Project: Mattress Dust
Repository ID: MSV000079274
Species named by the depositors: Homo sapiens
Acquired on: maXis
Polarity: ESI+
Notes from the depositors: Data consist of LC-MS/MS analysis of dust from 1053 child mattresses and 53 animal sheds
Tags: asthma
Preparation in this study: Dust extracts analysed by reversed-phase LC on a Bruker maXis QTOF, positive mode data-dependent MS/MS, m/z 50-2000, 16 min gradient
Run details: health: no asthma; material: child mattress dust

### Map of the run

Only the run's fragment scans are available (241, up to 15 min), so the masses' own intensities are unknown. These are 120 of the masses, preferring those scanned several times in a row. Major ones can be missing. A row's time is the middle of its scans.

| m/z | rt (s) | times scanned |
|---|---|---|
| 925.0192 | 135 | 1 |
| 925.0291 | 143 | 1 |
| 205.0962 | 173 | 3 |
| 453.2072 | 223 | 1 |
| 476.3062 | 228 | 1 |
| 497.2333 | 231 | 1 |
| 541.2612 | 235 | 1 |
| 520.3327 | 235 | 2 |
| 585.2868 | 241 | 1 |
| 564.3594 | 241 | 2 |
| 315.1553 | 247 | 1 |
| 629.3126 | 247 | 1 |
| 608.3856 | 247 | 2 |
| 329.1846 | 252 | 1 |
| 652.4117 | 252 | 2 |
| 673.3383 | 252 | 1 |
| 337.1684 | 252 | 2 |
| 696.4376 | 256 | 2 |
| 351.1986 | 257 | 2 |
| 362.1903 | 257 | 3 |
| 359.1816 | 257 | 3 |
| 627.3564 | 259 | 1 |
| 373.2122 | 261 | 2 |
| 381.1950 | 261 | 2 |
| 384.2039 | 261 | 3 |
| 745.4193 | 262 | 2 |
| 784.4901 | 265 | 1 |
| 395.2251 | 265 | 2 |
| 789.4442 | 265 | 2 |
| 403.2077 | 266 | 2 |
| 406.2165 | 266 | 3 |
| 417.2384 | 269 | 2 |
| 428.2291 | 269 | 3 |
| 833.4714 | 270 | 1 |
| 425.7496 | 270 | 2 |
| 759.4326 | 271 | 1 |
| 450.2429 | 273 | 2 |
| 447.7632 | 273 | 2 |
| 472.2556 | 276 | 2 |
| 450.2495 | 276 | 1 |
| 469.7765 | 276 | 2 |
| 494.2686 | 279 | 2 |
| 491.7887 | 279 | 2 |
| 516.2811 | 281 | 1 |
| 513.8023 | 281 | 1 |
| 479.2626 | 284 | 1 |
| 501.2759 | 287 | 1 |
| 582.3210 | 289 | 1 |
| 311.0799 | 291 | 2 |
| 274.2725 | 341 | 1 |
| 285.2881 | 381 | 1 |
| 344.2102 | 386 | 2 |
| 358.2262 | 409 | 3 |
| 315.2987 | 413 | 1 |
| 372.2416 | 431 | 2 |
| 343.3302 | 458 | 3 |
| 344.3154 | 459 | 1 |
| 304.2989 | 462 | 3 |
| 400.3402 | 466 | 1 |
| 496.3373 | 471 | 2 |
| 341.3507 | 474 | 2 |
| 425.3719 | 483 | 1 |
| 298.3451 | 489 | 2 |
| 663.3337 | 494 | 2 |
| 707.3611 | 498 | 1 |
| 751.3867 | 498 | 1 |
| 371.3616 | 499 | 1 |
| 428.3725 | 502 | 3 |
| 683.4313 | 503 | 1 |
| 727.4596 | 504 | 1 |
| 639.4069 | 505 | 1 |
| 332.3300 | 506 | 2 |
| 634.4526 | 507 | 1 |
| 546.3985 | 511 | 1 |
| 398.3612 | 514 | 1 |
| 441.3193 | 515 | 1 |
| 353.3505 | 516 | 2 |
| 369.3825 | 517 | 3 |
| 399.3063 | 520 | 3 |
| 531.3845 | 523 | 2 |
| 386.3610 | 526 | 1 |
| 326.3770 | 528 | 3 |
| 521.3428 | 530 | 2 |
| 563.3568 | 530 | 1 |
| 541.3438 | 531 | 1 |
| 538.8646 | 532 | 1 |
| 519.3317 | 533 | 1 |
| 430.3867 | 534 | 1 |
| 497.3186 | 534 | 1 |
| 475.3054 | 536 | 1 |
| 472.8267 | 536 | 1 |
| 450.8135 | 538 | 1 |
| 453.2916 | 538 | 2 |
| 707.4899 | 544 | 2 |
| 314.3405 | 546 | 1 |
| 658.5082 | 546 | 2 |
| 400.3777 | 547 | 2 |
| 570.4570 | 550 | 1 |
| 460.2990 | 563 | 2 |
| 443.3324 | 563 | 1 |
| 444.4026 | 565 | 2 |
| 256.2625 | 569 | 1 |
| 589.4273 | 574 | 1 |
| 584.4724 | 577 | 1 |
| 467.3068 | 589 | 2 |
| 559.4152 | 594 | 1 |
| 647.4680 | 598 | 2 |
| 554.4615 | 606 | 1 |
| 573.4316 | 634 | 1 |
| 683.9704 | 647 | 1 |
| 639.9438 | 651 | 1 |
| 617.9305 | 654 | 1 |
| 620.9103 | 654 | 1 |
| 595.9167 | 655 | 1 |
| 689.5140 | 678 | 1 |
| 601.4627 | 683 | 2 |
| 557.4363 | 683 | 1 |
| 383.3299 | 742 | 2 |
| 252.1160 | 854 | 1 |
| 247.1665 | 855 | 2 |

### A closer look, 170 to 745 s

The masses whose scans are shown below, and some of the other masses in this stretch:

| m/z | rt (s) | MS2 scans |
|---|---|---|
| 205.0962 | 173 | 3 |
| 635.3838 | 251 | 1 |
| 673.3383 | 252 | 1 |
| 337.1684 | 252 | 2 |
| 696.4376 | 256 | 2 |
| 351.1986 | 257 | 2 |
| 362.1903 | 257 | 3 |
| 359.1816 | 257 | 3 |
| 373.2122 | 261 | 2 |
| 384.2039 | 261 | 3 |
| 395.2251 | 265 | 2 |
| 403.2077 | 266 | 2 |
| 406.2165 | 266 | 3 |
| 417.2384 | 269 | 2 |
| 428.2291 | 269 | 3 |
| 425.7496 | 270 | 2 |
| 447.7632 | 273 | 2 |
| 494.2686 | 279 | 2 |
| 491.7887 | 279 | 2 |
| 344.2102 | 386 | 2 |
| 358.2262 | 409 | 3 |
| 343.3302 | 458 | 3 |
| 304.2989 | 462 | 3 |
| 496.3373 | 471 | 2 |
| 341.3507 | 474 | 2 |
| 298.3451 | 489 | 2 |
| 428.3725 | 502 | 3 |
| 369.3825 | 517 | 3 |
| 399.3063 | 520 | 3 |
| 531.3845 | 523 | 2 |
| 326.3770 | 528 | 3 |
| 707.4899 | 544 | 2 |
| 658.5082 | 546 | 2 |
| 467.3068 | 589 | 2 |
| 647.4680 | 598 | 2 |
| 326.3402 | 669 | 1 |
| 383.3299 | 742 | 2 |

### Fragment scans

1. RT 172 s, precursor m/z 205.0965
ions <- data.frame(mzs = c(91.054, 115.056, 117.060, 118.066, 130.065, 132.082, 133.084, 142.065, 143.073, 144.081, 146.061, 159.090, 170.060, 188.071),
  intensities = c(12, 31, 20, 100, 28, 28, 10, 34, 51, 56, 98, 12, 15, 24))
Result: [M+H]+, C11H12N2O2, C(N)(Cc1c[nH]c2ccccc12)C(=O)O, Tryptophan [level 2]. Compound class: Organoheterocyclic compounds > Indoles and derivatives.
Peaks:
  91.054 C7H7+ (loss of C4H6N2O2)
  115.056 C9H7+ (loss of C2H6N2O2)
  118.066 C8H8N+ from *c1c[nH]c2ccccc12
  130.065 C9H8N+ indolylmethyl (quinolinium)
  132.082 C9H10N+ from *Cc1c[nH]c2ccccc12
  142.065 C10H8N+ (loss of CH5NO2)
  144.081 C10H10N+ (loss of CH3NO2)
  146.061 C9H8NO+ (loss of C2H5NO)
  159.090 C10H11N2+ tryptophan immonium
  170.060 C11H8NO+ (loss of H2O + NH3)
  188.071 C11H10NO2+ (loss of NH3)

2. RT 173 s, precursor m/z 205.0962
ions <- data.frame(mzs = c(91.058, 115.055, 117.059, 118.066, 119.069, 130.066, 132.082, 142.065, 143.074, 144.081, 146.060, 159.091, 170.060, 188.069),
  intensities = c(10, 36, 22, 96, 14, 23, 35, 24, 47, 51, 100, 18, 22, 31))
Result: [M+H]+ of Tryptophan (C11H12N2O2); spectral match. NC(Cc1c[nH]c2ccccc12)C(=O)O. Class: Indoles and derivatives.
Peaks:
  115.055 C9H7+ (loss of C2H6N2O2)
  118.066 C8H8N+ from *c1c[nH]c2ccccc12
  130.066 C9H8N+ indolylmethyl (quinolinium)
  132.082 C9H10N+ from *Cc1c[nH]c2ccccc12
  142.065 C10H8N+ (loss of CH5NO2)
  144.081 C10H10N+ (loss of CH3NO2)
  146.060 C9H8NO+ (loss of C2H5NO)
  159.091 C10H11N2+ tryptophan immonium
  170.060 C11H8NO+ (loss of H2O + NH3)
  188.069 C11H10NO2+ (loss of NH3)

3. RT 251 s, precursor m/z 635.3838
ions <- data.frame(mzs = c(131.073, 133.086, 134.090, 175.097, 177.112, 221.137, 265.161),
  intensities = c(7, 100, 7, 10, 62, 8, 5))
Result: Tentatively HO-PEG14-OH, OCCOCCOCCOCCOCCOCCOCCOCCOCCOCCOCCOCCOCCOCCO (C28H58O15, [M+H]+). Class: Organooxygen compounds.
Candidates for C28H58O15 [M+H]+, with the chance of each:
  HO-PEG14-OH, OCCOCCOCCOCCOCCOCCOCCOCCOCCOCCOCCOCCOCCOCCO, p=0.59
  other, p=0.41
Peaks:
  175.097 C8H15O4+
  221.137 C10H21O5+
  265.161 C19H21O+

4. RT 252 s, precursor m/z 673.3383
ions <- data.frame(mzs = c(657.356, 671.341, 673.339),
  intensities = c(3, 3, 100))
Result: Comes out with scan 3, and together they fit one molecule, C28H58O15, as [M+H]+ there and [M+K]+ here. So this ion is probably C28H58KO15+.

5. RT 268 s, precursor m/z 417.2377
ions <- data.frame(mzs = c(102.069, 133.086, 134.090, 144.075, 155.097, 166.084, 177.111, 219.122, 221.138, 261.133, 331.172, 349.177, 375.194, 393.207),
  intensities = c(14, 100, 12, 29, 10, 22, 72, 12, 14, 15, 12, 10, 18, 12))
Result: Mass differences fit C3H6 to 375.194, C5H8 to 349.177. No formula scored well. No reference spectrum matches.

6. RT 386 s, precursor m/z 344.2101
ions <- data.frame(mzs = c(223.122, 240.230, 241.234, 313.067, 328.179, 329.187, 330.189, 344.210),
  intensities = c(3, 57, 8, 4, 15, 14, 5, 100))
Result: Candidate ion formulas, none certain: C17H30NO6+ 0.11. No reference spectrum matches.

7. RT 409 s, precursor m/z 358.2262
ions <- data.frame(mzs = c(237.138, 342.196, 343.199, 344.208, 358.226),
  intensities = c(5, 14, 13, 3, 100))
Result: Ion formula C24H28N3+; adduct and structure open. Class: Benzene and substituted derivatives.
Peaks:
  237.138 C16H17N2+ (loss of C8H11N)
  342.196 C23H24N3+ (loss of CH4)
  344.208 C23H26N3+ (loss of CH2)
  358.226 precursor

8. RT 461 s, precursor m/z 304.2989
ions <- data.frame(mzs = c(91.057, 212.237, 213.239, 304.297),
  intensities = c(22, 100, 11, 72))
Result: Benzododecinium, CCCCCCCCCCCC[N+](C)(C)Cc1ccccc1 or a close isomer (C21H38N, [M]+). Class: Benzene and substituted derivatives.
Peaks:
  212.237 C14H30N+ (loss of C7H8)
  304.297 precursor

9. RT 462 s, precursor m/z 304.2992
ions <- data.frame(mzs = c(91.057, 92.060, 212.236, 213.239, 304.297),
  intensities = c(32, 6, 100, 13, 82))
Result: Benzododecinium, CCCCCCCCCCCC[N+](C)(C)Cc1ccccc1 or a close isomer (C21H38N, [M]+). Class: Benzene and substituted derivatives.
Peaks:
  212.236 C14H30N+ (loss of C7H8)
  304.297 precursor

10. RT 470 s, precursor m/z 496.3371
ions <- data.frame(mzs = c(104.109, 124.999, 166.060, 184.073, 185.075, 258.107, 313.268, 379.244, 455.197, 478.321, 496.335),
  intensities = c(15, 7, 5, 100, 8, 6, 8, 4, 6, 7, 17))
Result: Ion formula C24H51NO7P+; adduct and structure open. Class: Glycerophospholipids.
Peaks:
  124.999 C2H6O4P+
  184.073 C5H15NO4P+
  258.107 C8H21NO6P+
  496.335 precursor

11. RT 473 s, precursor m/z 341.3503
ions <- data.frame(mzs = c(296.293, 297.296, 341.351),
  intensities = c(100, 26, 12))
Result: Ion C21H45N2O+, likely [M+H]+ of C21H44N2O; structure open. Class: Fatty Acyls.
Candidates for C21H44N2O [M+H]+, with the chance of each:
  N-[3-(dimethylamino)propyl]hexadecanamide, CCCCCCCCCCCCCCCC(=O)NCCCN(C)C, p=0.42
  N-[2-(dimethylamino)ethyl]-N-methylhexadecanamide, CCCCCCCCCCCCCCCC(=O)N(C)CCN(C)C, p=0.05
  N-[2-(dimethylamino)ethyl]heptadecanamide, CCCCCCCCCCCCCCCCC(=O)NCCN(C)C, p=0.04
  other, p=0.49
Peaks:
  296.293 C19H38NO+ (loss of C2H7N)
  341.351 precursor

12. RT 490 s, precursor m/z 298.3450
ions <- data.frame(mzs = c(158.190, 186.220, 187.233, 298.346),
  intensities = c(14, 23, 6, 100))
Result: Ion formula C20H44N+; adduct and structure open. Class: Organonitrogen compounds.
Peaks:
  158.190 C10H24N+ (loss of C10H20)
  186.220 C12H28N+ (loss of C8H16)
  298.346 precursor

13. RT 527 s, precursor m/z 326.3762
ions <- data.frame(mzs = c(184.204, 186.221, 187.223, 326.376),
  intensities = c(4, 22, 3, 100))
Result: Didecyl-dimethylammonium, CCCCCCCCCC[N+](C)(C)CCCCCCCCCC or a close isomer (C22H48N, [M]+). Class: Organonitrogen compounds.
Peaks:
  184.204 C12H26N+ (loss of C10H22)
  186.221 C12H28N+ (loss of C10H20)
  326.376 precursor

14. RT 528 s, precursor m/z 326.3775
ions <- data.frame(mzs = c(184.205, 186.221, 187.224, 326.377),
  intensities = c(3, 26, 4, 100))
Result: Didecyl-dimethylammonium, CCCCCCCCCC[N+](C)(C)CCCCCCCCCC or a close isomer (C22H48N, [M]+). Class: Organonitrogen compounds.
Peaks:
  184.205 C12H26N+ (loss of C10H22)
  186.221 C12H28N+ (loss of C10H20)
  326.377 precursor

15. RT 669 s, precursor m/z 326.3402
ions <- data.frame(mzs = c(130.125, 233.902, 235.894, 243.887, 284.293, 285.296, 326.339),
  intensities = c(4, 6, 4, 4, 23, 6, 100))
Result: Best ion formula, uncertain: C21H44NO+.
Candidates for C21H43NO [M+H]+, with the chance of each:
  N-propan-2-yloctadecanamide, CCCCCCCCCCCCCCCCCC(=O)NC(C)C, p=0.16
  16-methyl-N-propan-2-ylheptadecanamide, CC(C)CCCCCCCCCCCCCCC(=O)NC(C)C, p=0.06
  other, p=0.78
Peaks:
  284.293 C18H38NO+ (loss of C3H6)
  326.339 precursor

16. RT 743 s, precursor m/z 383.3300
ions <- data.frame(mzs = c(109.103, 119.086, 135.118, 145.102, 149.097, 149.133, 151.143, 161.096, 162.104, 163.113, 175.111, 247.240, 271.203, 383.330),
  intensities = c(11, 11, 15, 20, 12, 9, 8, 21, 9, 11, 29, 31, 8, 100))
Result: Level 3: C27H42O | [M+H]+ | CC(C)CCCC(C)C1CCC2C3=CC=C4CC(=O)CCC4(C)C3CCC21C or isomer.
Peaks:
  119.086 C9H11+
  135.118 C10H15+
  145.102 C11H13+
  149.097 C10H13O+
  149.133 C11H17+
  161.096 C11H13O+
  163.113 C11H15O+
  175.111 C12H15O+
  247.240 C18H31+ (loss of C9H12O)
  271.203 C19H27O+ (loss of C8H16)
  383.330 precursor

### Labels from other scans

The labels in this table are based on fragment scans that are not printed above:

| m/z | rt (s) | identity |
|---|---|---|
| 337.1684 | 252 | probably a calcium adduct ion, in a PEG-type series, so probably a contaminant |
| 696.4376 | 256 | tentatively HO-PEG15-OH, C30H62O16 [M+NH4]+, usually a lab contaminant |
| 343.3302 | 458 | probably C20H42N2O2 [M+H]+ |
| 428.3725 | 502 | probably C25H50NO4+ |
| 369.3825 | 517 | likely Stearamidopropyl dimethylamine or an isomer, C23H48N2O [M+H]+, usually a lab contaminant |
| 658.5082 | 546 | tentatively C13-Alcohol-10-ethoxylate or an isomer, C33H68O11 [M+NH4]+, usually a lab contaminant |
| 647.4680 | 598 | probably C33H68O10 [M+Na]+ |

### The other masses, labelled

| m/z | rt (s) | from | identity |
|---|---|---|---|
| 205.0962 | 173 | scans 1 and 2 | putatively Tryptophan, C11H12N2O2 [M+H]+ |
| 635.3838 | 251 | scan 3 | tentatively HO-PEG14-OH, C28H58O15 [M+H]+, usually a lab contaminant |
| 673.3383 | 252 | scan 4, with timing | probably [M+K]+ of the molecule that gives 635.3838 (tentatively HO-PEG14-OH), usually a lab contaminant |
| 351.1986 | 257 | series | probably an ethoxylated polymer, in a series with steps of C2H4O |
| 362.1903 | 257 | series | probably an ethoxylated polymer, in a series with steps of C2H4O |
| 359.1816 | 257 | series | probably an ethoxylated polymer, in a series with steps of C2H4O |
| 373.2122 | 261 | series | probably an ethoxylated polymer, in a series with steps of C2H4O |
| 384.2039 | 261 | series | probably an ethoxylated polymer, in a series with steps of C2H4O |
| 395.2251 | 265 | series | probably an ethoxylated polymer, in a series with steps of C2H4O |
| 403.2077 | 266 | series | probably an ethoxylated polymer, in a series with steps of C2H4O |
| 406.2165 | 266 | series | probably an ethoxylated polymer, in a series with steps of C2H4O |
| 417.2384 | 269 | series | probably an ethoxylated polymer, in a series with steps of C2H4O |
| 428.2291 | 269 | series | probably an ethoxylated polymer, in a series with steps of C2H4O |
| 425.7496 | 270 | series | probably an ethoxylated polymer, in a series with steps of C2H4O |
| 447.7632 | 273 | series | probably an ethoxylated polymer, in a series with steps of C2H4O |
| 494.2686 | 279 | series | probably an ethoxylated polymer, in a series with steps of C2H4O |
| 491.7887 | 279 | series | probably an ethoxylated polymer, in a series with steps of C2H4O |
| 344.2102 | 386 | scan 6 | unlabelled |
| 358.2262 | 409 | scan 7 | C24H28N3+ |
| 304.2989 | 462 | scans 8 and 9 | Benzododecinium or an isomer, C21H38N [M]+, usually a lab contaminant |
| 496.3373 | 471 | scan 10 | C24H51NO7P+ |
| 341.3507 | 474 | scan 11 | probably C21H44N2O [M+H]+ |
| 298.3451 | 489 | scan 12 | C20H44N+ |
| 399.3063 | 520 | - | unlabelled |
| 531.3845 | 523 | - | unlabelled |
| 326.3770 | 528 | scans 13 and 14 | Didecyl-dimethylammonium or an isomer, C22H48N [M]+, usually a lab contaminant |
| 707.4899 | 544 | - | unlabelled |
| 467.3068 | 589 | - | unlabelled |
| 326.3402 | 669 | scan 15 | tentatively C21H44NO+ |
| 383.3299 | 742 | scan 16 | tentatively CC(C)CCCC(C)C1CCC2C3=CC=C4CC(=O)CCC4(C)C3CCC21C or an isomer, C27H42O [M+H]+ |

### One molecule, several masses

- At 251 s, 2 masses probably come from one molecule, tentatively HO-PEG14-OH (C28H58O15), usually a lab contaminant: 635.3838 [M+H]+ and 673.3383 [M+K]+.